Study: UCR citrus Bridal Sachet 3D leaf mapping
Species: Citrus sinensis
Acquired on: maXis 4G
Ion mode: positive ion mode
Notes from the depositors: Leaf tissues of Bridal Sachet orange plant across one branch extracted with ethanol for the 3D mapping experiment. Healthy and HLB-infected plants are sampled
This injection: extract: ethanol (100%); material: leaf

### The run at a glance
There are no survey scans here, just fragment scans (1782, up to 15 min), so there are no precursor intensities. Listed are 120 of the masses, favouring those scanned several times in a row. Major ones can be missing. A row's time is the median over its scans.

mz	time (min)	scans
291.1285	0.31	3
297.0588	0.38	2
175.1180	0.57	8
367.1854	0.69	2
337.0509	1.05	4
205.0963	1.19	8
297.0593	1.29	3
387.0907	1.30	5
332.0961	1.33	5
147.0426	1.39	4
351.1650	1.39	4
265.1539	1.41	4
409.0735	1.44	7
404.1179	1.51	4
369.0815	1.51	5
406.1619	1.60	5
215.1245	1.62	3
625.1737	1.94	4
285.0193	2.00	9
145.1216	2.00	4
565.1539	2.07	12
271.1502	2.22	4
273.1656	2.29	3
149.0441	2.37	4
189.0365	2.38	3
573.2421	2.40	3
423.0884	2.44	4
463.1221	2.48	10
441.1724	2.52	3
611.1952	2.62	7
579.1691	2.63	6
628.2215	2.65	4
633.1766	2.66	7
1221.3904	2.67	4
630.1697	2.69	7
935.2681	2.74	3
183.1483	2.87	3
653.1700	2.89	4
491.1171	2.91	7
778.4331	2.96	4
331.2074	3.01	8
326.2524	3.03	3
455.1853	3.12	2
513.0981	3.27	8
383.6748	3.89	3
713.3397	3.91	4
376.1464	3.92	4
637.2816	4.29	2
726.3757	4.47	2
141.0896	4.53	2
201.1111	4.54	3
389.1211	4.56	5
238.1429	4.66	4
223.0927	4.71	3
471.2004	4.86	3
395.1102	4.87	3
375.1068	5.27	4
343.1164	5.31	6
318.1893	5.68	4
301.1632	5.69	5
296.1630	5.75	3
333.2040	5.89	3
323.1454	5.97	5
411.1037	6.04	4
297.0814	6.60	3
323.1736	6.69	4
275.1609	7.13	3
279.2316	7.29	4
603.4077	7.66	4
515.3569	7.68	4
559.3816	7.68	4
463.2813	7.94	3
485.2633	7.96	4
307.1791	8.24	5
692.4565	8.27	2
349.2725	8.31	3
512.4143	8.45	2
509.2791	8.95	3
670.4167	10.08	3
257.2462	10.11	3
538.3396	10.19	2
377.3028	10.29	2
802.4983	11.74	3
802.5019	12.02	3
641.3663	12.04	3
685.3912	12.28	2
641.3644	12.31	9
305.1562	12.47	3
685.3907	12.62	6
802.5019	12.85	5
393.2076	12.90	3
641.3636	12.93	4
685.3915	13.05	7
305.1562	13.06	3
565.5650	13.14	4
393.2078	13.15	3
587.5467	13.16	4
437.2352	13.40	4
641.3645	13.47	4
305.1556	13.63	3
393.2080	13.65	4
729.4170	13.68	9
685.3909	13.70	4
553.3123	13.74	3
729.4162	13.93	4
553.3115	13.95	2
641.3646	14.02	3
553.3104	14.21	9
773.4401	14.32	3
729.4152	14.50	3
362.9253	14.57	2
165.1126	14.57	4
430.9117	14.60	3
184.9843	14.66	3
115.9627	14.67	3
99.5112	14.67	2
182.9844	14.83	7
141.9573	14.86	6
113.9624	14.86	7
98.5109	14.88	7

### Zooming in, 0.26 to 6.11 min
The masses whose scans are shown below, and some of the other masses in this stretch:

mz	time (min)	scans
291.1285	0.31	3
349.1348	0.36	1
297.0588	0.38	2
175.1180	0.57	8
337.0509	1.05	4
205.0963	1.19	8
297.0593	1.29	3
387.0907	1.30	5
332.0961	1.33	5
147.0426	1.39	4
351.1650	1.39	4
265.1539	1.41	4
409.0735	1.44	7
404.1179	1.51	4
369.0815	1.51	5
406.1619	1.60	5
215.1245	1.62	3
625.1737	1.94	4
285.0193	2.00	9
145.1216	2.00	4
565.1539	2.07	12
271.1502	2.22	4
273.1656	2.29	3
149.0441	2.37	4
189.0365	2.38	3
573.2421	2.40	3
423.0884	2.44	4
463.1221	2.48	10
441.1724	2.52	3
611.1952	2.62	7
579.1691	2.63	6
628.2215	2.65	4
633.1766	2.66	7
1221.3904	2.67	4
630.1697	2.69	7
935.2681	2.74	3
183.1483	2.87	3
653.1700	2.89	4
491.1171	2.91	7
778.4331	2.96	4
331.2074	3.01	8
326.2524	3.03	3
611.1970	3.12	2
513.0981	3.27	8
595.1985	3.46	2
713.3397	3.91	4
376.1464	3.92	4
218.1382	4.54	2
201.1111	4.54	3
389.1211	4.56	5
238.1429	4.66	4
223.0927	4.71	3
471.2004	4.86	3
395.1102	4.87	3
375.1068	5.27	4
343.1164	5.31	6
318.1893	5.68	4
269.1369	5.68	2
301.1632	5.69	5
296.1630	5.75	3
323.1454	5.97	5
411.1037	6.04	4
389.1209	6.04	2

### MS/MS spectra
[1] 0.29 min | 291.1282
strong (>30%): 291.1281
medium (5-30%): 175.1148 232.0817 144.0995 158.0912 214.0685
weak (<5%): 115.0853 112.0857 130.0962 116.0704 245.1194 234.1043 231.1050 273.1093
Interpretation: Tentative composition C10H19N4O6+.
Peaks:
  112.0857: C5H10N3+
  115.0853: C5H11N2O+
  116.0704: C5H10NO2+
  130.0962: C5H12N3O+
  158.0912: C6H12N3O2+
  232.0817: C9H14NO6+
  291.1281: precursor
Possible structures for C10H18N4O6 [M+H]+ (probability):
  Argininosuccinic acid, N=C(NCCCC(N)C(=O)O)NC(CC(=O)O)C(=O)O 0.26
  N=C(N)NCCCC(NC(=O)CC(O)C(=O)O)C(=O)O 0.09
  NC(N)=NCCCC(NC(CC(=O)O)C(=O)O)C(=O)O 0.07
  N2-(3-Carboxy-2-hydroxy-1-oxopropyl)arginine, N=C(N)NCCCC(NC(=O)C(O)CC(=O)O)C(=O)O 0.06
  none of these 0.52

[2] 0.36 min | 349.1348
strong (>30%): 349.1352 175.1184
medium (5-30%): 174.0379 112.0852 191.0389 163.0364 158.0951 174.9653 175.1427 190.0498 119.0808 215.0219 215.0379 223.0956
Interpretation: Low-mass fragments fit 158.0951 C11H12N+, 119.0808 C4H11N2O2+.

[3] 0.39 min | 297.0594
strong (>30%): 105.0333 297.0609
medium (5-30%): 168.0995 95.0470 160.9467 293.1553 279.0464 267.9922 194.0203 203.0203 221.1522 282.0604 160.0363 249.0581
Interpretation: Tentative composition C13H13O8+.

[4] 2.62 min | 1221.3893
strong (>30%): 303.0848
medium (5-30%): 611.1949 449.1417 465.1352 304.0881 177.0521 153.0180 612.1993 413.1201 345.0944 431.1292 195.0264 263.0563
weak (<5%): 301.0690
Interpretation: Ion formula C56H69O30+; adduct and structure open.
Peaks:
  153.0180: C7H5O4+
  301.0690: C16H13O6+
  303.0848: C16H15O6+
  345.0944: C18H17O7+
  413.1201: C22H21O8+
  431.1292: C22H23O9+
  449.1417: C22H25O10+
  465.1352: C22H25O11+

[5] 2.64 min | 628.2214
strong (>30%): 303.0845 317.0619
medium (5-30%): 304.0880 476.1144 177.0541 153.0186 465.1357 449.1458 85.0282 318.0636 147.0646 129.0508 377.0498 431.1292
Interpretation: [M+NH4]+ of C28H34O15: Hesperidin, COc1ccc(C2CC(=O)c3c(O)cc(OC4OC(COC5OC(C)C(O)C(O)C5O)C(O)C(O)C4O)cc3O2)cc1O, or an isomer much like it.
Peaks:
  85.0282: C4H5O2+
  147.0646: C6H11O4+
  177.0541: C10H9O3+
  303.0845: C16H15O6+
  317.0619: C16H13O7+
  377.0498: C17H13O10+
  431.1292: C22H23O9+
  449.1458: C15H29O15+
  465.1357: C22H25O11+
  476.1144: C19H24O14+•
Possible structures for C28H34O15 [M+NH4]+ (probability):
  Hesperidin, COc1ccc(C2CC(=O)c3c(O)cc(OC4OC(COC5OC(C)C(O)C(O)C5O)C(O)C(O)C4O)cc3O2)cc1O 0.19
  Neohesperidin, COc1ccc(C2CC(=O)c3c(O)cc(OC4OC(CO)C(O)C(O)C4OC4OC(C)C(O)C(O)C4O)cc3O2)cc1O 0.04
  none of these 0.77

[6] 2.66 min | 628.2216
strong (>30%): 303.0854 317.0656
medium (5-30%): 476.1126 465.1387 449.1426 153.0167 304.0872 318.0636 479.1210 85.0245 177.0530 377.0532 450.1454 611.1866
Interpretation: [M+NH4]+ of C28H34O15: Hesperidin, COc1ccc(C2CC(=O)c3c(O)cc(OC4OC(COC5OC(C)C(O)C(O)C5O)C(O)C(O)C4O)cc3O2)cc1O, or an isomer much like it.
Peaks:
  153.0167: C7H5O4+
  177.0530: C10H9O3+
  303.0854: C16H15O6+
  317.0656: C16H13O7+
  318.0636: C8H16NO12+
  377.0532: C10H17O15+
  449.1426: C22H25O10+
  450.1454: C14H28NO15+
  465.1387: C22H25O11+
  476.1126: C19H24O14+•
Possible structures for C28H34O15 [M+NH4]+ (probability):
  Hesperidin, COc1ccc(C2CC(=O)c3c(O)cc(OC4OC(COC5OC(C)C(O)C(O)C5O)C(O)C(O)C4O)cc3O2)cc1O 0.19
  Neohesperidin, COc1ccc(C2CC(=O)c3c(O)cc(OC4OC(CO)C(O)C(O)C4OC4OC(C)C(O)C(O)C4O)cc3O2)cc1O 0.04
  none of these 0.77

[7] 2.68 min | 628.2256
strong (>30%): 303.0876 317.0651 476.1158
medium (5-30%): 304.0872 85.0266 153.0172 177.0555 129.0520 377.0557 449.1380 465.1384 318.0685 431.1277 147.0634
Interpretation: Ion formula C28H38NO15+; adduct and structure open.
Peaks:
  147.0634: C6H11O4+
  153.0172: C7H5O4+
  177.0555: C13H7N+•
  303.0876: C19H13NO3+•
  304.0872: C8H18NO11+
  317.0651: C16H13O7+
  377.0557: C10H17O15+
  465.1384: C22H25O11+
  476.1158: C19H24O14+•

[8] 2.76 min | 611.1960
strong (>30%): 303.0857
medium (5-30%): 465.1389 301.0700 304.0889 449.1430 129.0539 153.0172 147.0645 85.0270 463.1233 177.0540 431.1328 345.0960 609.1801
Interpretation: Elutes with scan 5, and together they fit one molecule, C28H34O15, as [M+NH4]+ there and [M+H]+ here. Level 3: C28H34O15 | [M+H]+ | Hesperidin or isomer | c1(OC2OC(COC3OC(C)C(O)C(O)C3O)C(O)C(O)C2O)cc(O)c2c(c1)OC(c1ccc(OC)c(O)c1)CC2=O The spectrum does not separate it from Neohesperidin (COc1ccc(C2CC(=O)c3c(O)cc(OC4OC(CO)C(O)C(O)C4OC4OC(C)C(O)C(O)C4O)cc3O2)cc1O).
Peaks:
  85.0270: C4H5O2+
  129.0539: C6H9O3+
  147.0645: C6H11O4+
  153.0172: C7H5O4+
  177.0540: C10H9O3+
  303.0857: C16H15O6+
  345.0960: C18H17O7+
  431.1328: C22H23O9+
  449.1430: C22H25O10+
  465.1389: C22H25O11+

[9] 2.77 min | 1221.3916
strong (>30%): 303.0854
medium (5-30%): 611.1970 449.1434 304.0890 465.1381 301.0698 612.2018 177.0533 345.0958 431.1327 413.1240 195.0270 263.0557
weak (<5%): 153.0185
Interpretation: Appears at about the same time as scan 5, and the two masses fit one molecule, C28H34O15, as [M+NH4]+ there and [2M+H]+ here. That would make the ion C56H69O30+.
Peaks:
  153.0185: C7H5O4+
  177.0533: C10H9O3+
  195.0270: C9H7O5+
  301.0698: C16H13O6+
  303.0854: C16H15O6+
  345.0958: C18H17O7+
  431.1327: C22H23O9+
  449.1434: C22H25O10+
  465.1381: C22H25O11+

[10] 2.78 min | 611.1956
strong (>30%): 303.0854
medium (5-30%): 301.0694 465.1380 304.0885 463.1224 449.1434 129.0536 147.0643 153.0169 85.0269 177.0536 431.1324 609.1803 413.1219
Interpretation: Elutes with scan 5, and together they fit one molecule, C28H34O15, as [M+NH4]+ there and [M+H]+ here. Tentative: Hesperidin (C28H34O15, [M+H]+), COc1ccc(C2CC(=O)c3c(O)cc(OC4OC(COC5OC(C)C(O)C(O)C5O)C(O)C(O)C4O)cc3O2)cc1O, or a close isomer. The isomer Neohesperidin (COc1ccc(C2CC(=O)c3c(O)cc(OC4OC(CO)C(O)C(O)C4OC4OC(C)C(O)C(O)C4O)cc3O2)cc1O) fits about as well.
Peaks:
  129.0536: C6H9O3+
  147.0643: C6H11O4+
  153.0169: C7H5O4+
  177.0536: C10H9O3+
  303.0854: C16H15O6+
  413.1219: C22H21O8+
  431.1324: C22H23O9+
  449.1434: C22H25O10+
  465.1380: C22H25O11+

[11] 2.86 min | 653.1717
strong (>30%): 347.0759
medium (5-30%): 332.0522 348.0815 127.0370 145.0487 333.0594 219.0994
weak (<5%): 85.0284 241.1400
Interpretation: Ion C29H33O17+, likely [M+H]+ of C29H32O17; structure open.
Peaks:
  85.0284: C4H5O2+
  145.0487: C6H9O4+
  219.0994: C13H15O3+
  332.0522: C16H12O8+•
  333.0594: C16H13O8+
  347.0759: C17H15O8+
Possible structures for C29H32O17 [M+H]+ (probability):
  COc1cc(-c2oc3c(OC)c(O)cc(O)c3c(=O)c2OC2OC(COC(=O)CC(C)(O)CC(=O)O)C(O)C(O)C2O)ccc1O 0.29
  COc1cc(-c2oc3cc(O)c(OC)c(O)c3c(=O)c2OC2OC(COC(=O)CC(C)(O)CC(=O)O)C(O)C(O)C2O)ccc1O (in silico) 0.07
  none of these 0.64

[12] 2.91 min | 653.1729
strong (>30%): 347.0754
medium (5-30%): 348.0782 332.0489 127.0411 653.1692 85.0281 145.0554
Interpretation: Ion formula C29H33O17+; adduct and structure open.
Peaks:
  85.0281: C4H5O2+
  332.0489: C16H12O8+•
  347.0754: C17H15O8+
  653.1692: precursor

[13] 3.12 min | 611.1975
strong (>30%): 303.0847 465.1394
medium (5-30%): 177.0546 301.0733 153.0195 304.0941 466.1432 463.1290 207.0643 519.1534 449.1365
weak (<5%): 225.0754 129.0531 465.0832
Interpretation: [M+H]+ of C28H34O15: Hesperidin, COc1ccc(C2CC(=O)c3c(O)cc(OC4OC(COC5OC(C)C(O)C(O)C5O)C(O)C(O)C4O)cc3O2)cc1O, or an isomer much like it.
Peaks:
  129.0531: C6H9O3+
  177.0546: C10H9O3+
  207.0643: C11H11O4+
  225.0754: C11H13O5+
  301.0733: C9H17O11+
  303.0847: C16H15O6+
  465.0832: C17H21O15+
  465.1394: C22H25O11+
Possible structures for C28H34O15 [M+H]+ (probability):
  Hesperidin, COc1ccc(C2CC(=O)c3c(O)cc(OC4OC(COC5OC(C)C(O)C(O)C5O)C(O)C(O)C4O)cc3O2)cc1O 0.46
  Neohesperidin, COc1ccc(C2CC(=O)c3c(O)cc(OC4OC(CO)C(O)C(O)C4OC4OC(C)C(O)C(O)C4O)cc3O2)cc1O 0.08
  Clematin, COc1cc(C2CC(=O)c3c(O)cc(OC4OC(COC5OC(C)C(O)C(O)C5O)C(O)C(O)C4O)cc3O2)ccc1O 0.05
  COc1ccc(C=CC(=O)c2c(O)cc(OC3OC(CO)C(O)C(O)C3OC3OC(C)C(O)C(O)C3O)cc2O)cc1O 0.04
  none of these 0.37

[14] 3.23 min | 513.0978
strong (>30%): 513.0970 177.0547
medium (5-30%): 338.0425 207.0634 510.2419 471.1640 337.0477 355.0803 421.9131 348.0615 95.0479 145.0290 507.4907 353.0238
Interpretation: Ion formula C23H22NaO12+; adduct and structure open.
Peaks:
  95.0479: C6H7O+
  177.0547: C10H9O3+
  207.0634: C11H11O4+
  348.0615: C20H12O6+•
  353.0238: C16H10NaO8+
  355.0803: C19H15O7+
  513.0970: precursor

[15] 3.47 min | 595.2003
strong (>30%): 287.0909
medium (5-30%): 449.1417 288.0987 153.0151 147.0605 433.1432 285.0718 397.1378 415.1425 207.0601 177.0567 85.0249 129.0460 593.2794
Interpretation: Ion formula C28H35O14+; adduct and structure open.
Peaks:
  287.0909: C16H15O5+
  288.0987: C16H16O5+•
  415.1425: C15H27O13+
  449.1417: C22H25O10+

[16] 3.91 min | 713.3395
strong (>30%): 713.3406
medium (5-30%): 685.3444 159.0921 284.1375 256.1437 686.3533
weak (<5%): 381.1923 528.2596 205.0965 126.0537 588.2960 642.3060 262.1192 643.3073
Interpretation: Ion C37H45N8O7+, likely [M+H]+ of C37H44N8O7; structure open.
Peaks:
  126.0537: C6H8NO2+
  205.0965: C11H13N2O2+
  256.1437: C15H18N3O+
  284.1375: C16H18N3O2+
  685.3444: C36H45N8O6+
  713.3406: precursor
Possible structures for C37H44N8O7 [M+H]+ (probability):
  CC1NC(=O)CNC(=O)CNC(=O)C(Cc2ccccc2)NC(=O)C(Cc2c[nH]c3ccccc23)NC(=O)C2CCCN2C(=O)C2CCCN2C1=O (in silico) 0.21
  none of these 0.79

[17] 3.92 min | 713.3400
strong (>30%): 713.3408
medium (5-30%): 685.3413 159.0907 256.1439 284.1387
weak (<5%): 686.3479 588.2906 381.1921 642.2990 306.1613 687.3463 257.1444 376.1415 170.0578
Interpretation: Ion C37H45N8O7+, likely [M+H]+ of C37H44N8O7; structure open.
Peaks:
  159.0907: C10H11N2+
  170.0578: C9H6N4+•
  256.1439: C15H18N3O+
  284.1387: C16H18N3O2+
  376.1415: C25H18N3O+
  642.2990: C34H40N7O6+
  685.3413: C36H45N8O6+
  713.3408: precursor
Possible structures for C37H44N8O7 [M+H]+ (probability):
  CC1NC(=O)CNC(=O)CNC(=O)C(Cc2ccccc2)NC(=O)C(Cc2c[nH]c3ccccc23)NC(=O)C2CCCN2C(=O)C2CCCN2C1=O (in silico) 0.21
  none of these 0.79

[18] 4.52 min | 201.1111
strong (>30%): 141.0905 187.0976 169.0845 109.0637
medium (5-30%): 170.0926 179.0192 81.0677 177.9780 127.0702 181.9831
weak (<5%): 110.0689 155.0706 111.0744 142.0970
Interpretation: Ion C10H17O4+, likely [M+H]+ of C10H16O4; structure open.
Peaks:
  109.0637: C7H9O+
  141.0905: C8H13O2+
  155.0706: C8H11O3+
  169.0845: C9H13O3+
Possible structures for C10H16O4 [M+H]+ (probability):
  dimethyl cyclohexanedicarboxylate, COC(=O)C1CCC(C(=O)OC)CC1 0.21
  dimethyl cyclohexane-1,1-dicarboxylate, COC(=O)C1(C(=O)OC)CCCCC1 0.08
  dimethyl (1R,2R)-cyclohexane-1,2-dicarboxylate, COC(=O)C1CCCCC1C(=O)OC 0.04
  dimethyl 3-methylcyclopentane-1,1-dicarboxylate, COC(=O)C1(C(=O)OC)CCC(C)C1 0.04
  none of these 0.63

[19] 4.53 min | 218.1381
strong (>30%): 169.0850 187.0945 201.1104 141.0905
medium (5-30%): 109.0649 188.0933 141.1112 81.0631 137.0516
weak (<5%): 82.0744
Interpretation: Appears at about the same time as scan 18, and together they fit one molecule, C10H16O4, as [M+H]+ there and [M+NH4]+ here. The ion is then C10H20NO4+.
Peaks:
  109.0649: C7H9O+
  141.0905: C8H13O2+
  169.0850: C9H13O3+
  187.0945: C9H15O4+
  201.1104: C10H17O4+

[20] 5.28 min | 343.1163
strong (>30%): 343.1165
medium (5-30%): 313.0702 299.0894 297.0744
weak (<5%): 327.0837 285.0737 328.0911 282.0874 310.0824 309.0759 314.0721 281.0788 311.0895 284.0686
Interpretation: C19H18O6, seen as [M+H]+. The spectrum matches Scutellarein tetramethyl ether, COc1ccc(-c2cc(=O)c3c(OC)c(OC)c(OC)cc3o2)cc1 (MSI level 2).
Peaks:
  281.0788: C17H13O4+
  282.0874: C17H14O4+•
  285.0737: C16H13O5+
  297.0744: C17H13O5+
  299.0894: C17H15O5+
  309.0759: C18H13O5+
  310.0824: C18H14O5+•
  311.0895: C18H15O5+
  313.0702: C17H13O6+
  327.0837: C18H15O6+
  328.0911: C18H16O6+•
  343.1165: precursor

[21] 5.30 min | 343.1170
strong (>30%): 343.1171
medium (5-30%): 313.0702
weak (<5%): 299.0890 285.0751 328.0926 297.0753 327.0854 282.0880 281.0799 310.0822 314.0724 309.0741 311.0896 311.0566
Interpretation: C19H18O6, seen as [M+H]+. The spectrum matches Scutellarein tetramethyl ether, O(C)c1c(OC)cc2oc(-c3ccc(OC)cc3)cc(=O)c2c1OC (MSI level 2).
Peaks:
  281.0799: C17H13O4+
  282.0880: C17H14O4+•
  285.0751: C16H13O5+
  297.0753: C17H13O5+
  299.0890: C17H15O5+
  309.0741: C18H13O5+
  310.0822: C18H14O5+•
  311.0896: C18H15O5+
  313.0702: C17H13O6+
  327.0854: C18H15O6+
  328.0926: C18H16O6+•
  343.1171: precursor

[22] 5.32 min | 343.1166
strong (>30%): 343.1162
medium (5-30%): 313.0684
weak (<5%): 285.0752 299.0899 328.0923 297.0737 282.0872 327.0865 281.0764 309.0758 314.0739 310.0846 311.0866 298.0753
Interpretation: Level 2: Scutellarein tetramethyl ether | C19H18O6 | [M+H]+ | COc1cc2oc(-c3ccc(OC)cc3)cc(=O)c2c(OC)c1OC.
Peaks:
  282.0872: C17H14O4+•
  285.0752: C16H13O5+
  297.0737: C17H13O5+
  299.0899: C17H15O5+
  309.0758: C18H13O5+
  313.0684: C17H13O6+
  327.0865: C18H15O6+
  328.0923: C18H16O6+•
  343.1162: precursor

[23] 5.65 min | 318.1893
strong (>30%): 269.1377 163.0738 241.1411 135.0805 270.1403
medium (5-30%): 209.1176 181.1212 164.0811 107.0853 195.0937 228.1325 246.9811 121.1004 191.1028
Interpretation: Ion C15H28NO6+, likely [M+NH4]+ of C15H24O6; structure open.
Peaks:
  107.0853: C8H11+
  121.1004: C9H13+
  135.0805: C9H11O+
  163.0738: C10H11O2+
  181.1212: C11H17O2+
  209.1176: C12H17O3+
  241.1411: C13H21O4+
  269.1377: C14H21O5+

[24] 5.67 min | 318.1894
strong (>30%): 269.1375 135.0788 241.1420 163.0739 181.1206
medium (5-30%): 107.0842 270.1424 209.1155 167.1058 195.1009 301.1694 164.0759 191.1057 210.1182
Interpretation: Ion C15H28NO6+, likely [M+NH4]+ of C15H24O6; structure open.
Peaks:
  107.0842: C8H11+
  135.0788: C9H11O+
  163.0739: C10H11O2+
  167.1058: C10H15O2+
  181.1206: C11H17O2+
  191.1057: C12H15O2+
  209.1155: C12H17O3+
  241.1420: C13H21O4+
  269.1375: C14H21O5+

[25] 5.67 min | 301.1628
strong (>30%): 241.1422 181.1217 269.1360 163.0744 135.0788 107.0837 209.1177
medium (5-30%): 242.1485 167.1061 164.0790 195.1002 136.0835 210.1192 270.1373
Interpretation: Elutes with scan 23, and together they fit one molecule, C15H24O6, as [M+NH4]+ there and [M+H]+ here. So this ion is probably C15H25O6+.
Peaks:
  135.0788: C9H11O+
  163.0744: C10H11O2+
  167.1061: C10H15O2+
  181.1217: C11H17O2+
  195.1002: C11H15O3+
  241.1422: C13H21O4+
  269.1360: C14H21O5+

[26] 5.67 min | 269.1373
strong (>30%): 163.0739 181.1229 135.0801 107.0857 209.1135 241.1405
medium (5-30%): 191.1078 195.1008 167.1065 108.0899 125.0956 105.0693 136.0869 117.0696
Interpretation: Ion formula C14H21O5+; adduct and structure open.
Peaks:
  105.0693: C8H9+
  107.0857: C8H11+
  117.0696: C9H9+
  125.0956: C8H13O+
  135.0801: C9H11O+
  136.0869: C9H12O+•
  163.0739: C10H11O2+
  167.1065: C10H15O2+
  195.1008: C11H15O3+

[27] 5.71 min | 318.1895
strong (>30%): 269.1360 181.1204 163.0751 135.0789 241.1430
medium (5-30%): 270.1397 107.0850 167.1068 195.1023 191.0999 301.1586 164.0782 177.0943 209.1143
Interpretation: Ion C15H28NO6+, likely [M+NH4]+ of C15H24O6; structure open.
Peaks:
  107.0850: C8H11+
  135.0789: C9H11O+
  163.0751: C10H11O2+
  167.1068: C10H15O2+
  181.1204: C11H17O2+
  241.1430: C13H21O4+
  269.1360: C14H21O5+

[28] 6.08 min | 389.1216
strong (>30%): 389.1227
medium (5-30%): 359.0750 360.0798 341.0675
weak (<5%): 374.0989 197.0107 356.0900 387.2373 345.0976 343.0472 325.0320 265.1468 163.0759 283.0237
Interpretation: Ion C20H21O8+, likely [M+H]+ of C20H20O8; structure open. Likely class: Flavonoids.
Peaks:
  359.0750: C18H15O8+
  389.1227: precursor
Possible structures for C20H20O8 [M+H]+ (probability):
  5-Demethylnobiletin, COc1ccc(-c2cc(=O)c3c(O)c(OC)c(OC)c(OC)c3o2)cc1OC 0.14
  UNII-8YB4C23QVN, COc1ccc(-c2cc(=O)c3c(OC)c(OC)c(O)c(OC)c3o2)cc1OC 0.11
  4'-hydroxy-3',5,6,7,8-pentamethoxyflavone, COc1cc(-c2cc(=O)c3c(OC)c(OC)c(OC)c(OC)c3o2)ccc1O 0.04
  none of these 0.71

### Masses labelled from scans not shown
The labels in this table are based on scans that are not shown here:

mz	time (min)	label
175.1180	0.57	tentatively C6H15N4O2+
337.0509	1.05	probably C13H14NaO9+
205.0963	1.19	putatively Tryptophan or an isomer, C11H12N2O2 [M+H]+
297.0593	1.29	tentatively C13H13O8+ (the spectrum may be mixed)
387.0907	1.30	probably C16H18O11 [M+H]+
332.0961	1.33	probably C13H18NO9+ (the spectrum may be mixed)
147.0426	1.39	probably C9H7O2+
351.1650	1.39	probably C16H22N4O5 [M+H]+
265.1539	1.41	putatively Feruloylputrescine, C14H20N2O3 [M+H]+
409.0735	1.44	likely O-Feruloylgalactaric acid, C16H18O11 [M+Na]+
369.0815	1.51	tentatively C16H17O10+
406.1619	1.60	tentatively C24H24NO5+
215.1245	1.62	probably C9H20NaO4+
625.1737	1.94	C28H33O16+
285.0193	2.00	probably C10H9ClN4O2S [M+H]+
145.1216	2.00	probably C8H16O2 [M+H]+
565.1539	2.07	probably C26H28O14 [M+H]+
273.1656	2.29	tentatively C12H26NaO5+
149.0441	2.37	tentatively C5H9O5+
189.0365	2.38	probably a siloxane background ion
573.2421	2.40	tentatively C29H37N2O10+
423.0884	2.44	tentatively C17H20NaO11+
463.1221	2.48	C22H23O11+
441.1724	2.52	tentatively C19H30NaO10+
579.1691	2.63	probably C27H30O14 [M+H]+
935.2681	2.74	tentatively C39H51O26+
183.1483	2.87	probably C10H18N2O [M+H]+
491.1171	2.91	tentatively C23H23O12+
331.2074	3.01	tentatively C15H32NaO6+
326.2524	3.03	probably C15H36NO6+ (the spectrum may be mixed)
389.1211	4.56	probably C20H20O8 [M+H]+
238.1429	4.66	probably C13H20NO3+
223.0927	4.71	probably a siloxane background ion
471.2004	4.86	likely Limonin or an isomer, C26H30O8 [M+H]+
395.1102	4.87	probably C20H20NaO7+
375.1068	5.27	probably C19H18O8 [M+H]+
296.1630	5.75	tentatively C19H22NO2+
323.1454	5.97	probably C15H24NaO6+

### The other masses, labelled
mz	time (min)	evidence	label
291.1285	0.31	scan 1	tentatively C10H19N4O6+
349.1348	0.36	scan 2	unlabelled
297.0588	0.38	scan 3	tentatively C13H13O8+
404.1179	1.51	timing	probably [M+NH4]+ of the molecule that gives 409.0735 (likely O-Feruloylgalactaric acid)
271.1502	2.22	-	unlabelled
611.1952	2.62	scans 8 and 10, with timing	probably [M+H]+ of the molecule that gives 628.2215 (Hesperidin or an isomer)
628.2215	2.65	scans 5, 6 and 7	Hesperidin or an isomer, C28H34O15 [M+NH4]+
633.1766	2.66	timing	probably [M+Na]+ of the molecule that gives 628.2215 (Hesperidin or an isomer)
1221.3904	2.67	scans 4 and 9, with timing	probably [2M+H]+ of the molecule that gives 628.2215 (Hesperidin or an isomer)
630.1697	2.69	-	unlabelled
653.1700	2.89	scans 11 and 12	probably C29H32O17 [M+H]+
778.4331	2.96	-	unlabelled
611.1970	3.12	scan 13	Hesperidin or an isomer, C28H34O15 [M+H]+
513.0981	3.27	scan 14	C23H22NaO12+
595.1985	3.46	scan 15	C28H35O14+
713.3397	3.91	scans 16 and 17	probably C37H44N8O7 [M+H]+
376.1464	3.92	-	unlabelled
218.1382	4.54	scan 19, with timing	probably [M+NH4]+ of the molecule that gives 201.1111 (C10H16O4)
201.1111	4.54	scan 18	probably C10H16O4 [M+H]+
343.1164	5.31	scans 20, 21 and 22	putatively Scutellarein tetramethyl ether, C19H18O6 [M+H]+
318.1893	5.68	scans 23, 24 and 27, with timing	probably [M+NH4]+ of the molecule that gives 301.1632 (C15H24O6)
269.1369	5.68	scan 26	C14H21O5+
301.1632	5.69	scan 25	probably C15H24O6 [M+H]+
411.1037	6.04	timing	probably [M+Na]+ of the molecule that gives 389.1209 (C20H20O8)
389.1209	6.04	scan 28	probably C20H20O8 [M+H]+

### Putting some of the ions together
- At 1.44 min, 2 masses probably come from one molecule, likely O-Feruloylgalactaric acid (C16H18O11): 409.0735 [M+Na]+ and 404.1179 [M+NH4]+.
- At 2.65 min, 4 masses probably come from one molecule, Hesperidin or an isomer (C28H34O15): 628.2215 [M+NH4]+, 611.1952 [M+H]+, 633.1766 [M+Na]+ and 1221.3904 [2M+H]+.
- At 4.54 min, 2 masses probably come from one molecule, C10H16O4: 201.1111 [M+H]+ and 218.1382 [M+NH4]+.
- At 5.69 min, 2 masses probably come from one molecule, C15H24O6: 301.1632 [M+H]+ and 318.1893 [M+NH4]+.
- At 6.04 min, 2 masses probably come from one molecule, C20H20O8: 389.1209 [M+H]+ and 411.1037 [M+Na]+.